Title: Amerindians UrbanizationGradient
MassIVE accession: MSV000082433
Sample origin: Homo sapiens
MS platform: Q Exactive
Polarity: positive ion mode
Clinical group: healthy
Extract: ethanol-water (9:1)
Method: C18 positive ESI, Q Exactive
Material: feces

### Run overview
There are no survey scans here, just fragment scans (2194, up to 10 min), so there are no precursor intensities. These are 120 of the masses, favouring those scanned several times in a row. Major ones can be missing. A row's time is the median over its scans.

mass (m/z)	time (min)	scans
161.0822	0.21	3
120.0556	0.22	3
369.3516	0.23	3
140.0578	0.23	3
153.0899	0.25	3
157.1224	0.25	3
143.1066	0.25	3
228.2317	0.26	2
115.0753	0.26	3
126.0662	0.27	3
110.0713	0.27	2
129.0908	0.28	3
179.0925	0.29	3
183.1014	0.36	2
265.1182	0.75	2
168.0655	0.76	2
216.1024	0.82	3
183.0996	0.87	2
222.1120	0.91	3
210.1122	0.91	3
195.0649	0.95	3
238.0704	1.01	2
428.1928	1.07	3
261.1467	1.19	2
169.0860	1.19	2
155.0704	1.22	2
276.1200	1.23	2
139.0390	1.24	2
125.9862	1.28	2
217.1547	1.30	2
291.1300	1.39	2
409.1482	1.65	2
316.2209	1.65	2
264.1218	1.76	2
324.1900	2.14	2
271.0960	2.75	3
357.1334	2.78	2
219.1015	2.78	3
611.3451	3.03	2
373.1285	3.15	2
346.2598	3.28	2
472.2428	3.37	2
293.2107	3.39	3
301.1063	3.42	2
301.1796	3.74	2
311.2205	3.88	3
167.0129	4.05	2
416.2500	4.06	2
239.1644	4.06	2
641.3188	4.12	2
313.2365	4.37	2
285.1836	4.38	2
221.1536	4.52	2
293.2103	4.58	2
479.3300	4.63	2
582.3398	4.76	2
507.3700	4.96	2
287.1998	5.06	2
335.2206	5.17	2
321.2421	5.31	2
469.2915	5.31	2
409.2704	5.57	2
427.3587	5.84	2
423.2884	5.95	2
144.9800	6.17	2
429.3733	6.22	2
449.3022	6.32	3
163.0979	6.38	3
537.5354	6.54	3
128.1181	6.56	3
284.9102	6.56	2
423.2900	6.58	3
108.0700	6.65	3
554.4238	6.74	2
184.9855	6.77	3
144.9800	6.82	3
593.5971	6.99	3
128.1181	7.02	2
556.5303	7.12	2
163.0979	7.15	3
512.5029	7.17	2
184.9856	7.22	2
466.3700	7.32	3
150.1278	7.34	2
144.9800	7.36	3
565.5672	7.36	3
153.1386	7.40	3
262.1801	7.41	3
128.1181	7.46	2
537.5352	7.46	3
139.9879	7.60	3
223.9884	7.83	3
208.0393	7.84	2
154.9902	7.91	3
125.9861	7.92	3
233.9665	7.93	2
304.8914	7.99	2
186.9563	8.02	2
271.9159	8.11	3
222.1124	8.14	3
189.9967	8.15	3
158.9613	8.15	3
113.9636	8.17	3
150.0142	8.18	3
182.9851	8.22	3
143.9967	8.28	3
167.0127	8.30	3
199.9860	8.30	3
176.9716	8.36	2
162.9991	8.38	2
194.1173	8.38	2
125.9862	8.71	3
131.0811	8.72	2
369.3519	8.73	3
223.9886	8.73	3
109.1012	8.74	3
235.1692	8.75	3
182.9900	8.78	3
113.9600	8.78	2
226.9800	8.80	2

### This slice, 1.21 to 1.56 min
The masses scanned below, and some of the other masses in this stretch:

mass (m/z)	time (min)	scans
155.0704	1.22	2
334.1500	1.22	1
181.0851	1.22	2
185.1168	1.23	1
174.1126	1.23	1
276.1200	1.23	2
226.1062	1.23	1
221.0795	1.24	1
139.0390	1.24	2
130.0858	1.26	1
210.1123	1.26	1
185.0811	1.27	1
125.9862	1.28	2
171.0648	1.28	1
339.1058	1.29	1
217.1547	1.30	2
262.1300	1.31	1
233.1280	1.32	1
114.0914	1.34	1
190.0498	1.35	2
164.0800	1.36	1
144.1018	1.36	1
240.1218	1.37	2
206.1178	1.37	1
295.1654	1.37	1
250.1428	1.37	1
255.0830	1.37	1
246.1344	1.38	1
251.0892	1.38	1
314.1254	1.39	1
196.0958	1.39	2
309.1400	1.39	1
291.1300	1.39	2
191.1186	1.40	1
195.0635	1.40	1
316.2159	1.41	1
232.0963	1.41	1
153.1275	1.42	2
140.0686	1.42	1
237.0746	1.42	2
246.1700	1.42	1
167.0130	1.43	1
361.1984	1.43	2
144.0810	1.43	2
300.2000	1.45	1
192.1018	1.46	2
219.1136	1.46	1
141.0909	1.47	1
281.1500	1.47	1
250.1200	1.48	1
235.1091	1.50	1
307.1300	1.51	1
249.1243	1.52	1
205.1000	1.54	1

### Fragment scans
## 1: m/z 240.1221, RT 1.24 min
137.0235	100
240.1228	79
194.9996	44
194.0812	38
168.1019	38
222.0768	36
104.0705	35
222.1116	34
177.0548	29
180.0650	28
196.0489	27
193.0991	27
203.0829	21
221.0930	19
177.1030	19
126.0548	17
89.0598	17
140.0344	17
Best ion formula, uncertain: C12H18NO4+. A better scan would help confirm this.
Peak formulas, by exact mass:
- 89.0598 C4H9O2+
- 104.0705 C4H10NO2+
- 126.0548 C6H8NO2+
- 137.0235 C7H5O3+
- 140.0344 C6H6NO3+
- 168.1019 C9H14NO2+ (C3H4O2 lost)
- 177.0548 C10H9O3+
- 180.0650 C9H10NO3+ (C3H8O lost)
- 194.0812 C10H12NO3+ (C2H6O lost)
- 222.1116 C12H16NO3+ (H2O lost)
- 240.1228 precursor

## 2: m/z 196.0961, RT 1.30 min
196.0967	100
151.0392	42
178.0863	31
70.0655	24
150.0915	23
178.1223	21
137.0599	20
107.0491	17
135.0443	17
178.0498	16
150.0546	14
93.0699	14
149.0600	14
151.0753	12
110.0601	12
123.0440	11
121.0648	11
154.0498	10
Likely formula C10H13NO3 ([M+H]+, ion C10H14NO3+).
Chance of each structure for C10H13NO3 [M+H]+:
- 0.19 Metyrosine, CC(N)(Cc1ccc(O)cc1)C(=O)O
- 0.05 N-Acetyldopamine, CC(=O)NCCc1ccc(O)c(O)c1
- 0.76 not listed
Peak formulas, by exact mass:
- 70.0655 C4H8N+
- 93.0699 C7H9+
- 107.0491 C7H7O+ (C3H7NO2 lost)
- 110.0601 C6H8NO+ (C4H6O2 lost)
- 121.0648 C8H9O+ (C2H5NO2 lost)
- 123.0440 C7H7O2+ (C3H7NO lost)
- 135.0443 C8H7O2+ (C2H7NO lost)
- 137.0599 C8H9O2+ (C2H5NO lost)
- 149.0600 C9H9O2+ (CH5NO lost)
- 150.0546 C8H8NO2+ (C2H6O lost)
- 150.0915 C9H12NO+ (CH2O2 lost)
- 151.0392 C8H7O3+ (C2H7N lost)
- 151.0753 C9H11O2+ (CH3NO lost)
- 154.0498 C7H8NO3+ (C3H6 lost)
- 178.0863 C10H12NO2+ (H2O lost)
- 196.0967 precursor

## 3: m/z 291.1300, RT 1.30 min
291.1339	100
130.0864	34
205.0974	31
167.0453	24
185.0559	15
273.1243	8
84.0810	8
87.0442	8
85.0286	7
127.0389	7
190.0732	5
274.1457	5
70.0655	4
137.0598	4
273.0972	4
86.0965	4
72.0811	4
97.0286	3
Small ions: 87.0442 C4H7O2+, 86.0965 C5H12N+, 85.0286 C4H5O2+, 84.0810 C5H10N+, 72.0811 C4H10N+, 70.0655 C4H8N+. No confident formula. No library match.

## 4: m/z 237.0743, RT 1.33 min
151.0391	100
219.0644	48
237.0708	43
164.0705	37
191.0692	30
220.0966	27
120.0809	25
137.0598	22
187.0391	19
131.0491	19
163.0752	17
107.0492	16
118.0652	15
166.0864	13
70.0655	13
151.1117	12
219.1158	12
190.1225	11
Neutral losses: H2O to 219.0644, CH2O2 to 191.0692, C2H2O3 to 163.0752. Small ions: 118.0652 C8H8N+, 70.0655 C4H8N+. No confident formula. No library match.

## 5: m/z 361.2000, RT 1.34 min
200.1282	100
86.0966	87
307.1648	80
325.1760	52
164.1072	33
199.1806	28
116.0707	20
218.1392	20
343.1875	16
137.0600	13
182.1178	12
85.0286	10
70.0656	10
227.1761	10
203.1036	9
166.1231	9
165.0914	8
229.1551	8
Small ions: 166.1231 C10H16NO+, 116.0707 C5H10NO2+, 86.0966 C5H12N+, 85.0286 C4H5O2+, 70.0656 C4H8N+. No confident formula. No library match.

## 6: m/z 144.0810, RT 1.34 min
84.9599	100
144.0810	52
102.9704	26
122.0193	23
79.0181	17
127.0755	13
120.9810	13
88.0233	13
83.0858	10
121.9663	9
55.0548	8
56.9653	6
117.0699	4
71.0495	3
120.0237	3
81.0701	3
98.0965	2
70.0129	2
Best ion formula, uncertain: C10H10N+. A better scan would help confirm this. Much of the strong signal is not assigned to this ion.

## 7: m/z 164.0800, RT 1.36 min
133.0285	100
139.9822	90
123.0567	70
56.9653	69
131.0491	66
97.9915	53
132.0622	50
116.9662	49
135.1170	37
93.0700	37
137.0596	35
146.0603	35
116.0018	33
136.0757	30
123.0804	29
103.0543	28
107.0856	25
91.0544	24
Small ions: 93.0700 C7H9+. No confident formula. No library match.

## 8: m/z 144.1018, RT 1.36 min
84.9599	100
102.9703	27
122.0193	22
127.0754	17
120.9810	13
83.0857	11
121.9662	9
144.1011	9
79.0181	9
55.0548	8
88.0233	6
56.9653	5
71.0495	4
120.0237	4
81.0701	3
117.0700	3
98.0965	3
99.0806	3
Composition C7H14NO2+; not identified further. Much of the strong signal is not assigned to this ion.

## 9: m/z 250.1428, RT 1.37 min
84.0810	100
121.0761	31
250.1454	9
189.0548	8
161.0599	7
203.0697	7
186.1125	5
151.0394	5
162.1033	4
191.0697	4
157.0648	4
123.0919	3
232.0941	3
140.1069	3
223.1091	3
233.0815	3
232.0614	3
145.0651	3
Best ion formula, uncertain: C14H20NO3+.
Peak formulas, by exact mass:
- 84.0810 C5H10N+
- 151.0394 C8H7O3+ (C6H13N lost)
- 161.0599 C10H9O2+ (C4H11NO lost)
- 186.1125 C9H16NO3+ (C5H4 lost)
- 191.0697 C11H11O3+ (C3H9N lost)
- 250.1454 precursor

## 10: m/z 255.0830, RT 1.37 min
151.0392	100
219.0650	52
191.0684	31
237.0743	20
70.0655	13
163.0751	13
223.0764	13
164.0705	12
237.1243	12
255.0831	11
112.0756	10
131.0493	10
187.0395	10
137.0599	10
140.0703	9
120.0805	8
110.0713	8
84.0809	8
Small ions: 120.0805 C8H10N+. No confident formula. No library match.

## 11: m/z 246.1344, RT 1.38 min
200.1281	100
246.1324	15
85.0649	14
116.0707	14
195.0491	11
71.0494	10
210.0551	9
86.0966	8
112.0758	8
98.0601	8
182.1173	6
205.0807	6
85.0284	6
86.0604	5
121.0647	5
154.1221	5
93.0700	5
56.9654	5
Likely formula C11H19NO5 ([M+H]+, ion C11H20NO5+). Class: Carboxylic acids and derivatives.
Peak formulas, by exact mass:
- 71.0494 C4H7O+
- 85.0284 C4H5O2+
- 85.0649 C5H9O+
- 86.0604 C4H8NO+
- 86.0966 C5H12N+
- 93.0700 C7H9+
- 98.0601 C5H8NO+
- 112.0758 C6H10NO+
- 116.0707 C5H10NO2+
- 121.0647 C8H9O+
- 154.1221 C9H16NO+ (C2H4O4 lost)
- 182.1173 C10H16NO2+ (CH2O2 + H2O lost)
- 200.1281 C10H18NO3+ (CH2O2 lost)
- 246.1324 precursor

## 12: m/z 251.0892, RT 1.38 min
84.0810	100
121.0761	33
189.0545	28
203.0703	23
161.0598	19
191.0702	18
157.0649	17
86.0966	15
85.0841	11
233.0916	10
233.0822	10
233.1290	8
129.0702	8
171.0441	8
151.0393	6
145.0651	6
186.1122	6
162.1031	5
Small ions: 121.0761 C7H9N2+, 86.0966 C5H12N+, 84.0810 C5H10N+. Formula candidates: C7H16N4O4P+, score 0.21. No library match.

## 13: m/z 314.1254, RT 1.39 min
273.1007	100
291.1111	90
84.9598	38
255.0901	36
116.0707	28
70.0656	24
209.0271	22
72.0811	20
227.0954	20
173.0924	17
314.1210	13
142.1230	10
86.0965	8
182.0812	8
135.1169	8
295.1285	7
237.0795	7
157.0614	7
Small ions: 142.1230 C8H16NO+, 135.1169 C10H15+, 116.0707 C5H10NO2+, 86.0965 C5H12N+, 72.0811 C4H10N+, 70.0656 C4H8N+. No confident formula. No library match.

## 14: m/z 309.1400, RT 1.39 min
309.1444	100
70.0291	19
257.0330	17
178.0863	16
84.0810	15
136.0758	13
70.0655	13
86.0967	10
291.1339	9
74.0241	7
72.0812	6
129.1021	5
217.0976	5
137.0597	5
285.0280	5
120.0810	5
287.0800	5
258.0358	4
Small ions: 120.0810 C8H10N+, 86.0967 C5H12N+, 84.0810 C5H10N+, 74.0241 C2H4NO2+, 72.0812 C4H10N+, 70.0655 C4H8N+, 70.0291 C3H4NO+. No confident formula. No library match.

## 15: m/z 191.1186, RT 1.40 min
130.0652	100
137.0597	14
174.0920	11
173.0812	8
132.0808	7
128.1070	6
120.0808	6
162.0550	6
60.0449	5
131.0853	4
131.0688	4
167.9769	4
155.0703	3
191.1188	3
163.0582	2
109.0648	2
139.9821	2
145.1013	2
Tentatively Tryptophanol, NC(CO)Cc1c[nH]c2ccccc12 (C11H14N2O, [M+H]+). Class: Indoles and derivatives.
Chance of each structure for C11H14N2O [M+H]+:
- 0.57 Tryptophanol, NC(CO)Cc1c[nH]c2ccccc12
- 0.43 not listed
Peak formulas, by exact mass:
- 60.0449 C2H6NO+
- 120.0808 C8H10N+ (C3H5NO lost)
- 130.0652 C9H8N+ (C2H7NO lost)
- 132.0808 C9H10N+ (C2H5NO lost)
- 174.0920 C11H12NO+ (NH3 lost)
- 191.1188 precursor

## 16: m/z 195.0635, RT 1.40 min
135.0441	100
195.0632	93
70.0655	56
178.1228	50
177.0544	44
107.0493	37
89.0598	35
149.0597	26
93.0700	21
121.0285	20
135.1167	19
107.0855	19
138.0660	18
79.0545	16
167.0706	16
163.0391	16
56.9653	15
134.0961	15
Small ions: 138.0660 C6H8N3O+, 107.0855 C8H11+, 93.0700 C7H9+, 89.0598 C4H9O2+, 79.0545 C6H7+. No confident formula. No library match.

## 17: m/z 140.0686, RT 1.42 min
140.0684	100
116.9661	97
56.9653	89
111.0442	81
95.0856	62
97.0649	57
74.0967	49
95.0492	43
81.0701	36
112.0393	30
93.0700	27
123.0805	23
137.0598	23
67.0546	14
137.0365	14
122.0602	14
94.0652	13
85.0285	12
Best ion formula, uncertain: C5H11NNaO2+. The call may need more than this one scan. Much of the strong signal is not assigned to this ion.

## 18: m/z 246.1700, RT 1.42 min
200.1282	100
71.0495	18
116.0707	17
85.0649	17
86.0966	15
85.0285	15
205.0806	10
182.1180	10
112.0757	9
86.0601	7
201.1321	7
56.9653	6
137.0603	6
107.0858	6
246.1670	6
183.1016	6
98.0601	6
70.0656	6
Composition C12H24NO4+; not identified further.
Peak formulas, by exact mass:
- 70.0656 C4H8N+
- 71.0495 C4H7O+
- 85.0285 C4H5O2+
- 85.0649 C5H9O+
- 86.0601 C4H8NO+
- 86.0966 C5H12N+
- 98.0601 C5H8NO+
- 107.0858 C8H11+
- 112.0757 C6H10NO+
- 116.0707 C5H10NO2+
- 182.1180 C10H16NO2+
- 183.1016 C10H15O3+
- 200.1282 C10H18NO3+ (C2H6O lost)

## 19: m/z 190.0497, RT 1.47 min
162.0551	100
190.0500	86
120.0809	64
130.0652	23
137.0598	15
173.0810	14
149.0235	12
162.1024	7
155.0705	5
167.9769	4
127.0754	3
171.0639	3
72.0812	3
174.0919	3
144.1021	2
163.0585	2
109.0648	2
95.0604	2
Tentatively Kynurenic acid, O=C(O)c1cc(=O)c2ccccc2[nH]1 (C10H7NO3, [M+H]+). A better scan would help confirm this.
Chance of each structure for C10H7NO3 [M+H]+:
- 0.54 Kynurenic acid, O=C(O)c1cc(=O)c2ccccc2[nH]1
- 0.07 (8-hydroxyquinolin-2-yl) formate, O=COc1ccc2cccc(O)c2n1
- 0.04 4-acetyl-1,3-benzoxazole-2-carbaldehyde, CC(=O)c1cccc2oc(C=O)nc12
- 0.35 not listed
Peak formulas, by exact mass:
- 149.0235 C8H5O3+ (C2H3N lost)
- 162.0551 C9H8NO2+ (CO lost)
- 190.0500 precursor

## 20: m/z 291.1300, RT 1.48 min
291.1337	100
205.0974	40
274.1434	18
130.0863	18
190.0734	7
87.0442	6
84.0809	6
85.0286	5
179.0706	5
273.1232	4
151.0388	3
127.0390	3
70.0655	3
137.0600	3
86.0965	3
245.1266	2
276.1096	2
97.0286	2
Small ions: 97.0286 C5H5O2+, 87.0442 C4H7O2+, 86.0965 C5H12N+, 85.0286 C4H5O2+, 84.0809 C5H10N+, 70.0655 C4H8N+. No confident formula. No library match.

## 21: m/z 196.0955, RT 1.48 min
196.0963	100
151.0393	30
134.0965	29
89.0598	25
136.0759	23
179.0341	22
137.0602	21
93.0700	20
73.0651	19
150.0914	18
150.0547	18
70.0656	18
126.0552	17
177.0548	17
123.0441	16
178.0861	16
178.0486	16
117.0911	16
Composition C10H14NO3+; not identified further. A better scan would help confirm this.
Peak formulas, by exact mass:
- 70.0656 C4H8N+
- 73.0651 C4H9O+
- 89.0598 C4H9O2+
- 93.0700 C7H9+
- 123.0441 C7H7O2+ (C3H7NO lost)
- 126.0552 C6H8NO2+ (C4H6O lost)
- 134.0965 C9H12N+ (CH2O3 lost)
- 136.0759 C8H10NO+ (C2H4O2 lost)
- 137.0602 C8H9O2+ (C2H5NO lost)
- 150.0547 C8H8NO2+ (C2H6O lost)
- 150.0914 C9H12NO+ (CH2O2 lost)
- 151.0393 C8H7O3+ (C2H7N lost)
- 178.0861 C10H12NO2+ (H2O lost)
- 196.0963 precursor

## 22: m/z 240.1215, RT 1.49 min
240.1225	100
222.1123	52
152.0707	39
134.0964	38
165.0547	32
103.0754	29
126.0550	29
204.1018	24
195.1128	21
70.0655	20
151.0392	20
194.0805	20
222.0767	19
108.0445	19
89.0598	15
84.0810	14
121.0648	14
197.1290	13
Likely formula C12H17NO4 ([M+H]+, ion C12H18NO4+). A better scan would help confirm this.
Peak formulas, by exact mass:
- 70.0655 C4H8N+
- 84.0810 C5H10N+
- 89.0598 C4H9O2+
- 103.0754 C5H11O2+
- 108.0445 C6H6NO+
- 121.0648 C8H9O+
- 126.0550 C6H8NO2+
- 134.0964 C9H12N+
- 151.0392 C8H7O3+ (C4H11NO lost)
- 152.0707 C8H10NO2+ (C4H8O2 lost)
- 165.0547 C9H9O3+ (C3H9NO lost)
- 194.0805 C10H12NO3+ (C2H6O lost)
- 204.1018 C12H14NO2+ (2 H2O lost)
- 222.1123 C12H16NO3+ (H2O lost)
- 240.1225 precursor

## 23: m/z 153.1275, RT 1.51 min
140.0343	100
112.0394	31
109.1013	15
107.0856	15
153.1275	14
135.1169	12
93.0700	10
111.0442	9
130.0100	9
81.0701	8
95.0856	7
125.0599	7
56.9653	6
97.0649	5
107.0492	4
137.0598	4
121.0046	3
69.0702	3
Composition C10H17O+; not identified further. Much of the strong signal is not assigned to this ion.

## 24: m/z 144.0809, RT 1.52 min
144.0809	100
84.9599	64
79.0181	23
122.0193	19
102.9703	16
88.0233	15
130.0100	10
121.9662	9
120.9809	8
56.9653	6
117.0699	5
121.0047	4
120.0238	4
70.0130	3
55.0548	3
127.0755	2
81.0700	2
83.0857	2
Best ion formula, uncertain: C10H10N+. A better scan would help confirm this. Much of the strong signal is not assigned to this ion.

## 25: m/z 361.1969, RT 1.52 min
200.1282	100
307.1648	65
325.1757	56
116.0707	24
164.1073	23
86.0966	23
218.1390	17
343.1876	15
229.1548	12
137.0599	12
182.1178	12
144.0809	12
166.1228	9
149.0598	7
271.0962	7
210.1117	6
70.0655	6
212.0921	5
Likely formula C16H28N2O7 ([M+H]+, ion C16H29N2O7+). Class: Carboxylic acids and derivatives.
Peak formulas, by exact mass:
- 70.0655 C4H8N+
- 86.0966 C5H12N+
- 116.0707 C5H10NO2+
- 137.0599 C8H9O2+
- 144.0809 C10H10N+
- 149.0598 C9H9O2+
- 164.1073 C10H14NO+
- 166.1228 C10H16NO+
- 182.1178 C10H16NO2+
- 200.1282 C10H18NO3+
- 210.1117 C11H16NO3+
- 212.0921 C10H14NO4+
- 218.1390 C10H20NO4+
- 229.1548 C11H21N2O3+
- 307.1648 C16H23N2O4+ (3 H2O lost)
- 325.1757 C16H25N2O5+ (2 H2O lost)
- 343.1876 C16H27N2O6+ (H2O lost)

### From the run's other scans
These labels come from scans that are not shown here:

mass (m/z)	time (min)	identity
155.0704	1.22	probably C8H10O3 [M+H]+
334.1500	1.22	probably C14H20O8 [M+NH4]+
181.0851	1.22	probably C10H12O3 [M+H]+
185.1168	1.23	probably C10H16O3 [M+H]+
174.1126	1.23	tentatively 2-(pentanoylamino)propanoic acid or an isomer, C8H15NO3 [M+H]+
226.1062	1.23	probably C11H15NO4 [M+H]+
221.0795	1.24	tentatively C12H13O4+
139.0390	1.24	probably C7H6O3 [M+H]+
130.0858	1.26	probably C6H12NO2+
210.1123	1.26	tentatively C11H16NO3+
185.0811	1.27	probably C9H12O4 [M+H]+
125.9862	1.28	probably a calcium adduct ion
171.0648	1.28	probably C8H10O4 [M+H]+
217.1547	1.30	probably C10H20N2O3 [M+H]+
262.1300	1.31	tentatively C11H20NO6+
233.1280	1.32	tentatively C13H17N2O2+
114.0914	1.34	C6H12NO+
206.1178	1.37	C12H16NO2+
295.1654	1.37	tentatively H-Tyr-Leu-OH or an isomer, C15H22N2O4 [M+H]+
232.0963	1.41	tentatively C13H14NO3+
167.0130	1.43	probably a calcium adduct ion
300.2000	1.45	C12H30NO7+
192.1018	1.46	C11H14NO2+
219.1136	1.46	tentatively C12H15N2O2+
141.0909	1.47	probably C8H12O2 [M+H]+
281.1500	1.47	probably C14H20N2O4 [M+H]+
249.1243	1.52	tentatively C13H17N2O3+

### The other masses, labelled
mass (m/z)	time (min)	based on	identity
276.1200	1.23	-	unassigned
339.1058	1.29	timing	probably [M+Na]+ of the molecule that gives 334.1500 (C14H20O8)
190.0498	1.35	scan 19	tentatively Kynurenic acid, C10H7NO3 [M+H]+
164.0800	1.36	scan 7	unassigned
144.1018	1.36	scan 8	probably C7H14NO2+ (the spectrum may be mixed)
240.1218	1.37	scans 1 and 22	probably C12H17NO4 [M+H]+
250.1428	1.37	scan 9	tentatively C14H20NO3+
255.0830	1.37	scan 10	unassigned
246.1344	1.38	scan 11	probably C11H19NO5 [M+H]+
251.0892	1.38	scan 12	unassigned
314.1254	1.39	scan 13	unassigned
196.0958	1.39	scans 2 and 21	probably C10H13NO3 [M+H]+
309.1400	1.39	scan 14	unassigned
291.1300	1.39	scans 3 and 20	unassigned
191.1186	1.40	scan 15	tentatively Tryptophanol, C11H14N2O [M+H]+
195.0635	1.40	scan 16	unassigned
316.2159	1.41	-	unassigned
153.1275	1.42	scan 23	probably C10H17O+ (the spectrum may be mixed)
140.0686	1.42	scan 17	tentatively C5H11NNaO2+ (the spectrum may be mixed)
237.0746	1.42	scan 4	unassigned
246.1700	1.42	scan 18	C12H24NO4+
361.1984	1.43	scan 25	probably C16H28N2O7 [M+H]+
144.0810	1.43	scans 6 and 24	tentatively C10H10N+ (the spectrum may be mixed)
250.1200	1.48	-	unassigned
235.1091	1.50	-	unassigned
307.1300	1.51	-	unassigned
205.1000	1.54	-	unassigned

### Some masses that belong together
- At 1.22 min, 2 masses probably come from one molecule, C14H20O8: 334.1500 [M+NH4]+ and 339.1058 [M+Na]+.